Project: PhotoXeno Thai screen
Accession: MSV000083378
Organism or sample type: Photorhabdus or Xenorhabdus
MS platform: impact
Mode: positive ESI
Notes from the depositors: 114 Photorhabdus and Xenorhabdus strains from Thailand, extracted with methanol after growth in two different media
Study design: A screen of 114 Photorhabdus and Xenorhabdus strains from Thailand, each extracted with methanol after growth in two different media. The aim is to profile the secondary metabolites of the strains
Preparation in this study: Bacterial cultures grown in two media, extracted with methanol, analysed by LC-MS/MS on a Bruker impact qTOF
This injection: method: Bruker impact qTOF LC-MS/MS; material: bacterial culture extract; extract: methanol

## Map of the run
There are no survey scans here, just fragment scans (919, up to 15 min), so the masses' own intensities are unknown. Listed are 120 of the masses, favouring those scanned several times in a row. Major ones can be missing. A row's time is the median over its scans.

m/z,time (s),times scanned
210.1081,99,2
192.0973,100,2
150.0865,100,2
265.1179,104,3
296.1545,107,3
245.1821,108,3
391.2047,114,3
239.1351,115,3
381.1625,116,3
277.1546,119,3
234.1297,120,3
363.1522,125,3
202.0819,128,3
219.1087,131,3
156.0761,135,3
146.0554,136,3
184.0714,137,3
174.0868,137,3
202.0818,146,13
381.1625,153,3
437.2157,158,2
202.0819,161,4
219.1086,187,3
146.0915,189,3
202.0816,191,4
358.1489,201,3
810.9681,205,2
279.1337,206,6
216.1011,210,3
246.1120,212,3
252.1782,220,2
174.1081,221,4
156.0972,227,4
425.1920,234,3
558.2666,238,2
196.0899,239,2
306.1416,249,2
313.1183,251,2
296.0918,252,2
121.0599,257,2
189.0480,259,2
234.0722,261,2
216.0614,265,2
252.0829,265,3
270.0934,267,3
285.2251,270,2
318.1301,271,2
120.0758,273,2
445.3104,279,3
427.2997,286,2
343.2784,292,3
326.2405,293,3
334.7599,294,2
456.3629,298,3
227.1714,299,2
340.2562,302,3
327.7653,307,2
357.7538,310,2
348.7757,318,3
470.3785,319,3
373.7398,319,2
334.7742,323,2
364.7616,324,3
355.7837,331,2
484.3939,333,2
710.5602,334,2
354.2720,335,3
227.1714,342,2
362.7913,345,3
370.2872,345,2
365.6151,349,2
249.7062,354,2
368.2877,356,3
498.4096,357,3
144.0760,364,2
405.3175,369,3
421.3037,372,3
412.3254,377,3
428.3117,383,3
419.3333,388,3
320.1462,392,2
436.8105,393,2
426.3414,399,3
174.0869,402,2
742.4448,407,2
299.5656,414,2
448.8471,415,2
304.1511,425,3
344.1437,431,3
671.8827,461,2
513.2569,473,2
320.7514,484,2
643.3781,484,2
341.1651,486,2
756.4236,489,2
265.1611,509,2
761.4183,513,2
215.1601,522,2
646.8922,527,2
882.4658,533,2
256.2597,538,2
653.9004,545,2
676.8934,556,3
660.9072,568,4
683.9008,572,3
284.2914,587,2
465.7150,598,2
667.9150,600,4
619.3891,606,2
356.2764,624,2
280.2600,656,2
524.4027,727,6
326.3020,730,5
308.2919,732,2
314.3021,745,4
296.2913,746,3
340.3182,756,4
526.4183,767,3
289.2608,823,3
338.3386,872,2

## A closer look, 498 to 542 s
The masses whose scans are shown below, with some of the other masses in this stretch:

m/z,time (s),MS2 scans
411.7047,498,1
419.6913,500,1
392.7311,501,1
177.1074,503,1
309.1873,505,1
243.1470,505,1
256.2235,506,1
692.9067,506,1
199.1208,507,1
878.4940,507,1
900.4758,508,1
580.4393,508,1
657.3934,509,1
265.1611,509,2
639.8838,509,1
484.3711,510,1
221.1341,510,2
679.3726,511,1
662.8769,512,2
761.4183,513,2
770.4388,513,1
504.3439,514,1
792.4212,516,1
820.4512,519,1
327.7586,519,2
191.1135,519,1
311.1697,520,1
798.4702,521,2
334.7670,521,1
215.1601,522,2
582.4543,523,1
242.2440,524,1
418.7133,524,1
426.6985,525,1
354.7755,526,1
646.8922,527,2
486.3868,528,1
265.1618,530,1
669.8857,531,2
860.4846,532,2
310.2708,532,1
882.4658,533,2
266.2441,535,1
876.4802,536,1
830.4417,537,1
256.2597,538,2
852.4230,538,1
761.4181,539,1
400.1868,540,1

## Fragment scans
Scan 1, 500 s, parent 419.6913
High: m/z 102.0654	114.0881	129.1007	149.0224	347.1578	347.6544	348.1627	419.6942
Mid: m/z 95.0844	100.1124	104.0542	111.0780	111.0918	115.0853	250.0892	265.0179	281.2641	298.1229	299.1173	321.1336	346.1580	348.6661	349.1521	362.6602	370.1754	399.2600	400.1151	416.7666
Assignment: Low-mass fragments fit 115.0853 C5H11N2O+, 111.0918 C6H11N2+, 100.1124 C6H14N+.

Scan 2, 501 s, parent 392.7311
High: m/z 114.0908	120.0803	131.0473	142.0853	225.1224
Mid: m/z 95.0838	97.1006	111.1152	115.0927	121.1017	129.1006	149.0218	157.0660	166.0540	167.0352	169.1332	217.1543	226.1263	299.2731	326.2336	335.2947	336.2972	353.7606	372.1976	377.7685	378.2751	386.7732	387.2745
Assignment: Low-mass fragments fit 121.1017 C9H13+, 111.1152 C8H15+, 97.1006 C7H13+.

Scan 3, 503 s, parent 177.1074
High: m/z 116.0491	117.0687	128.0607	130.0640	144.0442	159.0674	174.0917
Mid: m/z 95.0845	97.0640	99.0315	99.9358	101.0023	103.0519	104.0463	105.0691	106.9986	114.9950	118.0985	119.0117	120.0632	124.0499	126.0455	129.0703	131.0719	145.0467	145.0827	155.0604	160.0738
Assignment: Losses from the precursor: CH4O to 145.0827. Low-mass fragments fit 120.0632 C4H10NO3+.

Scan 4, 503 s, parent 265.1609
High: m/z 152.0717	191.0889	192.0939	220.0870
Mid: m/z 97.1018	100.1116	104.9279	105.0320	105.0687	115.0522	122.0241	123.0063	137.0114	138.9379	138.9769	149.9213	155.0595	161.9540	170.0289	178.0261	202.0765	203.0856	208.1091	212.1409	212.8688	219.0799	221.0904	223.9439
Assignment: Low-mass fragments fit 100.1116 C6H14N+, 97.1018 C7H13+.

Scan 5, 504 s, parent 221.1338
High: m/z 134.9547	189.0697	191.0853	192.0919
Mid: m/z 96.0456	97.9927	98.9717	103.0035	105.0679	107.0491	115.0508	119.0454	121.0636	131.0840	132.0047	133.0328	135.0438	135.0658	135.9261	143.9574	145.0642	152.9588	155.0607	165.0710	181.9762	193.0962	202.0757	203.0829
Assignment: Losses from the precursor: C4H8 to 165.0710.

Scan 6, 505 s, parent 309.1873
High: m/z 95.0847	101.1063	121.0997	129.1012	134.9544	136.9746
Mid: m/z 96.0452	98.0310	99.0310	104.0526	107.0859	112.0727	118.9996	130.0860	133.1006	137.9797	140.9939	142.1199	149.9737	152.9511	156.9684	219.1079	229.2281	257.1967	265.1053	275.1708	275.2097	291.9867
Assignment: Low-mass fragments fit 107.0859 C8H11+, 101.1063 C5H13N2+.

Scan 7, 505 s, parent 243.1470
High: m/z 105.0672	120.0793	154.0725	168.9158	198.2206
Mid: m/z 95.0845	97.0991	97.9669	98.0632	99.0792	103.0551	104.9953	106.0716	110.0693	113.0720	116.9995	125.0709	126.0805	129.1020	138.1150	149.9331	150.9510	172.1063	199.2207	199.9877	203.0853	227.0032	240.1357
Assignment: Low-mass fragments fit 113.0720 C5H9N2O+, 97.0991 C7H13+.

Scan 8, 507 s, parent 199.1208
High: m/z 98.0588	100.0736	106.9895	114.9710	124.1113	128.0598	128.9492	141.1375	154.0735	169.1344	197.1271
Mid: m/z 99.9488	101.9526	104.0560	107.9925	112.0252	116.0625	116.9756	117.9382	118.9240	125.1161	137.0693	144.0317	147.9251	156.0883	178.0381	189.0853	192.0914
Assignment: Unknown.

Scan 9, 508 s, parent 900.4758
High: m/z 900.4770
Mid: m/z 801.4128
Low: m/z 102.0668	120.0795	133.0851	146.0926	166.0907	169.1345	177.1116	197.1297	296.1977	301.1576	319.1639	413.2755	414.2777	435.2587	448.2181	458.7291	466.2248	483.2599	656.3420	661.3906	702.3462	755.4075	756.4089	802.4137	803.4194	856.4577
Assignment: Ion formula probably C46H67N7NaO10+. (p = 0.72).
Chance of each structure for C46H67N7O10 [M+Na]+:
CC(C)C(NC(=O)C(NC(=O)C(NC(=O)C1CCCN1C(=O)C(Cc1ccccc1)NC(=O)C(NC(=O)C(NC(=O)Cc1ccccc1)C(C)C)C(C)O)C(C)C)C(C)C)C(=O)O (in silico): 6%
CCCC(=O)NC(Cc1ccccc1)C(=O)NC(C(=O)NC(Cc1ccccc1)C(=O)N1CCCC1C(=O)NC(C(=O)NC(C(=O)NC(C(=O)O)C(C)C)C(C)C)C(C)C)C(C)O (in silico): 5%
none of these: 89%

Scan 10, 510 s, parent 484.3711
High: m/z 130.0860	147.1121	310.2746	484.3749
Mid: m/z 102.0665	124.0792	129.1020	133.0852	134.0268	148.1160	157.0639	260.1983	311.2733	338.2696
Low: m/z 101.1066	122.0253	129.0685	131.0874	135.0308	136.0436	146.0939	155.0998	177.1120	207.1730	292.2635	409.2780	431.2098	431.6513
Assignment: Fragments: 311.2733 C23H35+, 310.2746 C19H36NO2+, 147.1121 C6H15N2O2+, 130.0860 C6H12NO2+, 129.1020 C6H13N2O+, 102.0665 C3H8N3O+. C26H50N3O5+; most likely C26H49N3O5 as [M+H]+. No structure assigned. (p = 0.82)

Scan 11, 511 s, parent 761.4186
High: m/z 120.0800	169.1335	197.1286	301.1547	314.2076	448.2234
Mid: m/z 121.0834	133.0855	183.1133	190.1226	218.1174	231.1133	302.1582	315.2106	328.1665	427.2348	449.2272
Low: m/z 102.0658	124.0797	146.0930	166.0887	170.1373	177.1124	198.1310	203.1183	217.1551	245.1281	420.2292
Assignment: Diagnostic: 120.0800 phenylalanine immonium. Level 3: C41H56N6O8 | [M+H]+ | xentrivalpeptide Q or isomer | CC(C)C(NC(=O)Cc1ccccc1)C(=O)NC1C(=O)NC(Cc2ccccc2)C(=O)N2CCCC2C(=O)NC(C(C)C)C(=O)NC(C(C)C)C(=O)OC1C

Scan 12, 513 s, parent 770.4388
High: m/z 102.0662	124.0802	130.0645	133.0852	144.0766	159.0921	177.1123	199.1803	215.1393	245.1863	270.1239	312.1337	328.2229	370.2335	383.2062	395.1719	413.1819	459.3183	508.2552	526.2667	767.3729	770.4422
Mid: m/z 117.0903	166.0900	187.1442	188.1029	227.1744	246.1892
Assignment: Ion formula probably C39H60N7O9+. (p = 0.71)

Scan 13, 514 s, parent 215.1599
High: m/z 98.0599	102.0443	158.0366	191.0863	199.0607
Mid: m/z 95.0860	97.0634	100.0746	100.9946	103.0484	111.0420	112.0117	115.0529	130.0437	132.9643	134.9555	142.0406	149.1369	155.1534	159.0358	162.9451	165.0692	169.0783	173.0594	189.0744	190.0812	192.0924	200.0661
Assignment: Low-mass fragments fit 155.1534 C9H19N2+, 95.0860 C7H11+.

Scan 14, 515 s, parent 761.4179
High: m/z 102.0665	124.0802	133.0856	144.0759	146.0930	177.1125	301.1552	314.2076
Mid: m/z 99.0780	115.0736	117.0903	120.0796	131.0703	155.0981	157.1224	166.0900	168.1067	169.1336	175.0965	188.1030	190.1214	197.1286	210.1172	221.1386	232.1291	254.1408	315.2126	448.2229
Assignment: Likely xentrivalpeptide Q, CC(C)C(NC(=O)Cc1ccccc1)C(=O)NC1C(=O)NC(Cc2ccccc2)C(=O)N2CCCC2C(=O)NC(C(C)C)C(=O)NC(C(C)C)C(=O)OC1C or a close isomer (C41H56N6O8, [M+H]+). (p = 0.76)

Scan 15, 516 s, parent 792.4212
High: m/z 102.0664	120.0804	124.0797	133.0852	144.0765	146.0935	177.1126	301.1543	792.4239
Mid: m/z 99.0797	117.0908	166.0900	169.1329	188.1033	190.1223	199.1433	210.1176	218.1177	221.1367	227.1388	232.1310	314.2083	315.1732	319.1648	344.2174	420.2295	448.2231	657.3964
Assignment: Ion formula probably C39H59N7NaO9+. This ion alone may not settle the call. (p = 0.69)

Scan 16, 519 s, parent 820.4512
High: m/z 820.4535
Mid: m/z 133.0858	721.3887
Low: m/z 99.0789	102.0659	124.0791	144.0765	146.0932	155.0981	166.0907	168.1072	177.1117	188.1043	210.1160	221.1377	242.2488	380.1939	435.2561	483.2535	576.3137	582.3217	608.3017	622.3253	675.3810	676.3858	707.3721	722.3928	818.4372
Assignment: [M+Na]+ of C41H63N7O9; a weak lead is Xentrivalpeptide C, CCC(=O)NC(C(=O)NC1C(=O)NC(Cc2ccccc2)C(=O)N2CCCC2C(=O)NC(C(C)C)C(=O)NC(C(C)C)C(=O)NC(C(C)C)C(=O)OC1C)C(C)C or something close to it. This ion alone may not settle the call. (p = 0.51)

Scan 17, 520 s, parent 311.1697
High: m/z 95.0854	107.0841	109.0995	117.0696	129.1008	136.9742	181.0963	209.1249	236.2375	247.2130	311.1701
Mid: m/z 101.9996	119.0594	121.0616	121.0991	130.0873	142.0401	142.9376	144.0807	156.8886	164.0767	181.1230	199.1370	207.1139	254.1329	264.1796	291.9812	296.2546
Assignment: Ion formula probably C19H23N2O2+. A better scan would help confirm this. (p = 0.64)

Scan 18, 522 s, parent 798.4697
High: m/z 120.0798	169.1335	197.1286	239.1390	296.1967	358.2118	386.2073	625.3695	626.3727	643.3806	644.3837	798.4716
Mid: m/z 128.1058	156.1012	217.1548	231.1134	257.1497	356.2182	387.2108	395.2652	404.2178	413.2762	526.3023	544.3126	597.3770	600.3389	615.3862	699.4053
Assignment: Comes out with scan 16, and together they fit one molecule, C41H63N7O9, as [M+Na]+ there and [M+H]+ here. Fragment formulas: 699.4053 C36H55N6O8+, 197.1286 C10H17N2O2+, 169.1335 C9H17N2O+, 120.0798 C8H10N+. [M+H]+ of C41H63N7O9; a weak lead is Xentrivalpeptide C, CCC(=O)NC(C(=O)NC1C(=O)NC(Cc2ccccc2)C(=O)N2CCCC2C(=O)NC(C(C)C)C(=O)NC(C(C)C)C(=O)NC(C(C)C)C(=O)OC1C)C(C)C or something close to it. (p = 0.52). Likely class: Peptidomimetics.
Chance of each structure for C41H63N7O9 [M+H]+:
Xentrivalpeptide C, CCC(=O)NC(C(=O)NC1C(=O)NC(Cc2ccccc2)C(=O)N2CCCC2C(=O)NC(C(C)C)C(=O)NC(C(C)C)C(=O)NC(C(C)C)C(=O)OC1C)C(C)C: 26%
CC(=O)NC(CC(C)C)C(=O)NC1C(=O)NC(Cc2ccccc2)C(=O)N2CCCC2C(=O)NC(C(C)C)C(=O)NC(C(C)C)C(=O)NC(C(C)C)C(=O)OC1C (in silico): 3%
none of these: 71%

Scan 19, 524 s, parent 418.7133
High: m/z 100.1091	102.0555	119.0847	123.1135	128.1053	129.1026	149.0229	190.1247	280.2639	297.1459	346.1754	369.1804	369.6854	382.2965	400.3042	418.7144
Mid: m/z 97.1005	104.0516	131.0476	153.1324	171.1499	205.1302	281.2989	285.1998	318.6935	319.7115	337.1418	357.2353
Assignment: Low-mass fragments fit 171.1499 C9H19N2O+, 102.0555 C4H8NO2+, 97.1005 C7H13+.

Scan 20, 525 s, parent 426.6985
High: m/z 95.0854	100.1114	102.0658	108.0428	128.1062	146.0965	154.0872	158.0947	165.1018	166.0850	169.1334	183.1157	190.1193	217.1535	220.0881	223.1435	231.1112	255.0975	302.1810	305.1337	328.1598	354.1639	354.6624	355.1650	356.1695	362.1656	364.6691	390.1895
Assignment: Low-mass fragments fit 154.0872 C8H12NO2+, 100.1114 C6H14N+.

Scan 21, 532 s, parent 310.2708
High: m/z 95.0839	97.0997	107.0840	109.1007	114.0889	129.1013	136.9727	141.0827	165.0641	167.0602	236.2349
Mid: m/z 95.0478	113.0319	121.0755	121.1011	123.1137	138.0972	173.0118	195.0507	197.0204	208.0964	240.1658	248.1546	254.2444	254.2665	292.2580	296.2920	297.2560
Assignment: Losses from the precursor: H2O to 292.2580. Ion formula probably C19H36NO2+. Much of the strong signal is not assigned to this ion.

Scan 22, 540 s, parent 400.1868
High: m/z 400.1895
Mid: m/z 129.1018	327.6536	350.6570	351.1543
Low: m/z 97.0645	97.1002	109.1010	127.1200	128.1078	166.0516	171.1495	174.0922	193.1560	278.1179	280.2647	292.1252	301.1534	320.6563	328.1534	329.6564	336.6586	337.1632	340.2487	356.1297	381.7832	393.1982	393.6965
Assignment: Low-mass fragments fit 128.1078 C7H14NO+, 97.1002 C7H13+.

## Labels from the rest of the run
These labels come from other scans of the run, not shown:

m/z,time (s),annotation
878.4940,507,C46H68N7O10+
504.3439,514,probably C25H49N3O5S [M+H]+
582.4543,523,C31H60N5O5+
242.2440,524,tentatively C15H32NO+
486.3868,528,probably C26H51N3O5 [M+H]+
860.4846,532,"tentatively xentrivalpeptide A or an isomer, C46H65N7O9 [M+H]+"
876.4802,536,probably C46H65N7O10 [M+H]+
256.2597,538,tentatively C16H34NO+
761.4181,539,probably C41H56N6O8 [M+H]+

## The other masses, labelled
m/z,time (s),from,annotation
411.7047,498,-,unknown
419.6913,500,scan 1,unknown
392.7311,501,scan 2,unknown
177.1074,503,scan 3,unknown
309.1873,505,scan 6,unknown
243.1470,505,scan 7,unknown
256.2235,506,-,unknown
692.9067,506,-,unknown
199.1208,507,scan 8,unknown
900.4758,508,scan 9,tentatively C46H67N7NaO10+
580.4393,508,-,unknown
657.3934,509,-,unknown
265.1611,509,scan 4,unknown
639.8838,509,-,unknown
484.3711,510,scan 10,probably C26H49N3O5 [M+H]+
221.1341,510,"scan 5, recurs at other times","unknown (perhaps background, or a peak's tail)"
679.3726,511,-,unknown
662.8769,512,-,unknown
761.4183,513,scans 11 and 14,"likely xentrivalpeptide Q or an isomer, C41H56N6O8 [M+H]+"
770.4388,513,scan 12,tentatively C39H60N7O9+
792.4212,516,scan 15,tentatively C39H59N7NaO9+
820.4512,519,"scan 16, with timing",probably [M+Na]+ of the molecule that gives 798.4702 (tentatively Xentrivalpeptide C or an isomer)
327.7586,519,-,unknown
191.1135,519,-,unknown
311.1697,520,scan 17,tentatively C19H23N2O2+
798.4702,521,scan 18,"tentatively Xentrivalpeptide C or an isomer, C41H63N7O9 [M+H]+"
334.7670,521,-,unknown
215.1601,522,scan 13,unknown
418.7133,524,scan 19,unknown
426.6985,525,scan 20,unknown
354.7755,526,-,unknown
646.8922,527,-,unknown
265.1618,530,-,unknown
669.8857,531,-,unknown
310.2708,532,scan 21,tentatively C19H36NO2+ (the spectrum may be mixed)
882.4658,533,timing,probably [M+Na]+ of the molecule that gives 860.4846 (tentatively xentrivalpeptide A or an isomer)
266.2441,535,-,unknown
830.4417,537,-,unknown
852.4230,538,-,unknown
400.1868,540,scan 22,unknown

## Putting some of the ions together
- At 521 s, 2 masses probably come from one molecule, tentatively Xentrivalpeptide C or an isomer (C41H63N7O9): 798.4702 [M+H]+ and 820.4512 [M+Na]+.
- At 532 s, 2 masses probably come from one molecule, tentatively xentrivalpeptide A or an isomer (C46H65N7O9): 860.4846 [M+H]+ and 882.4658 [M+Na]+.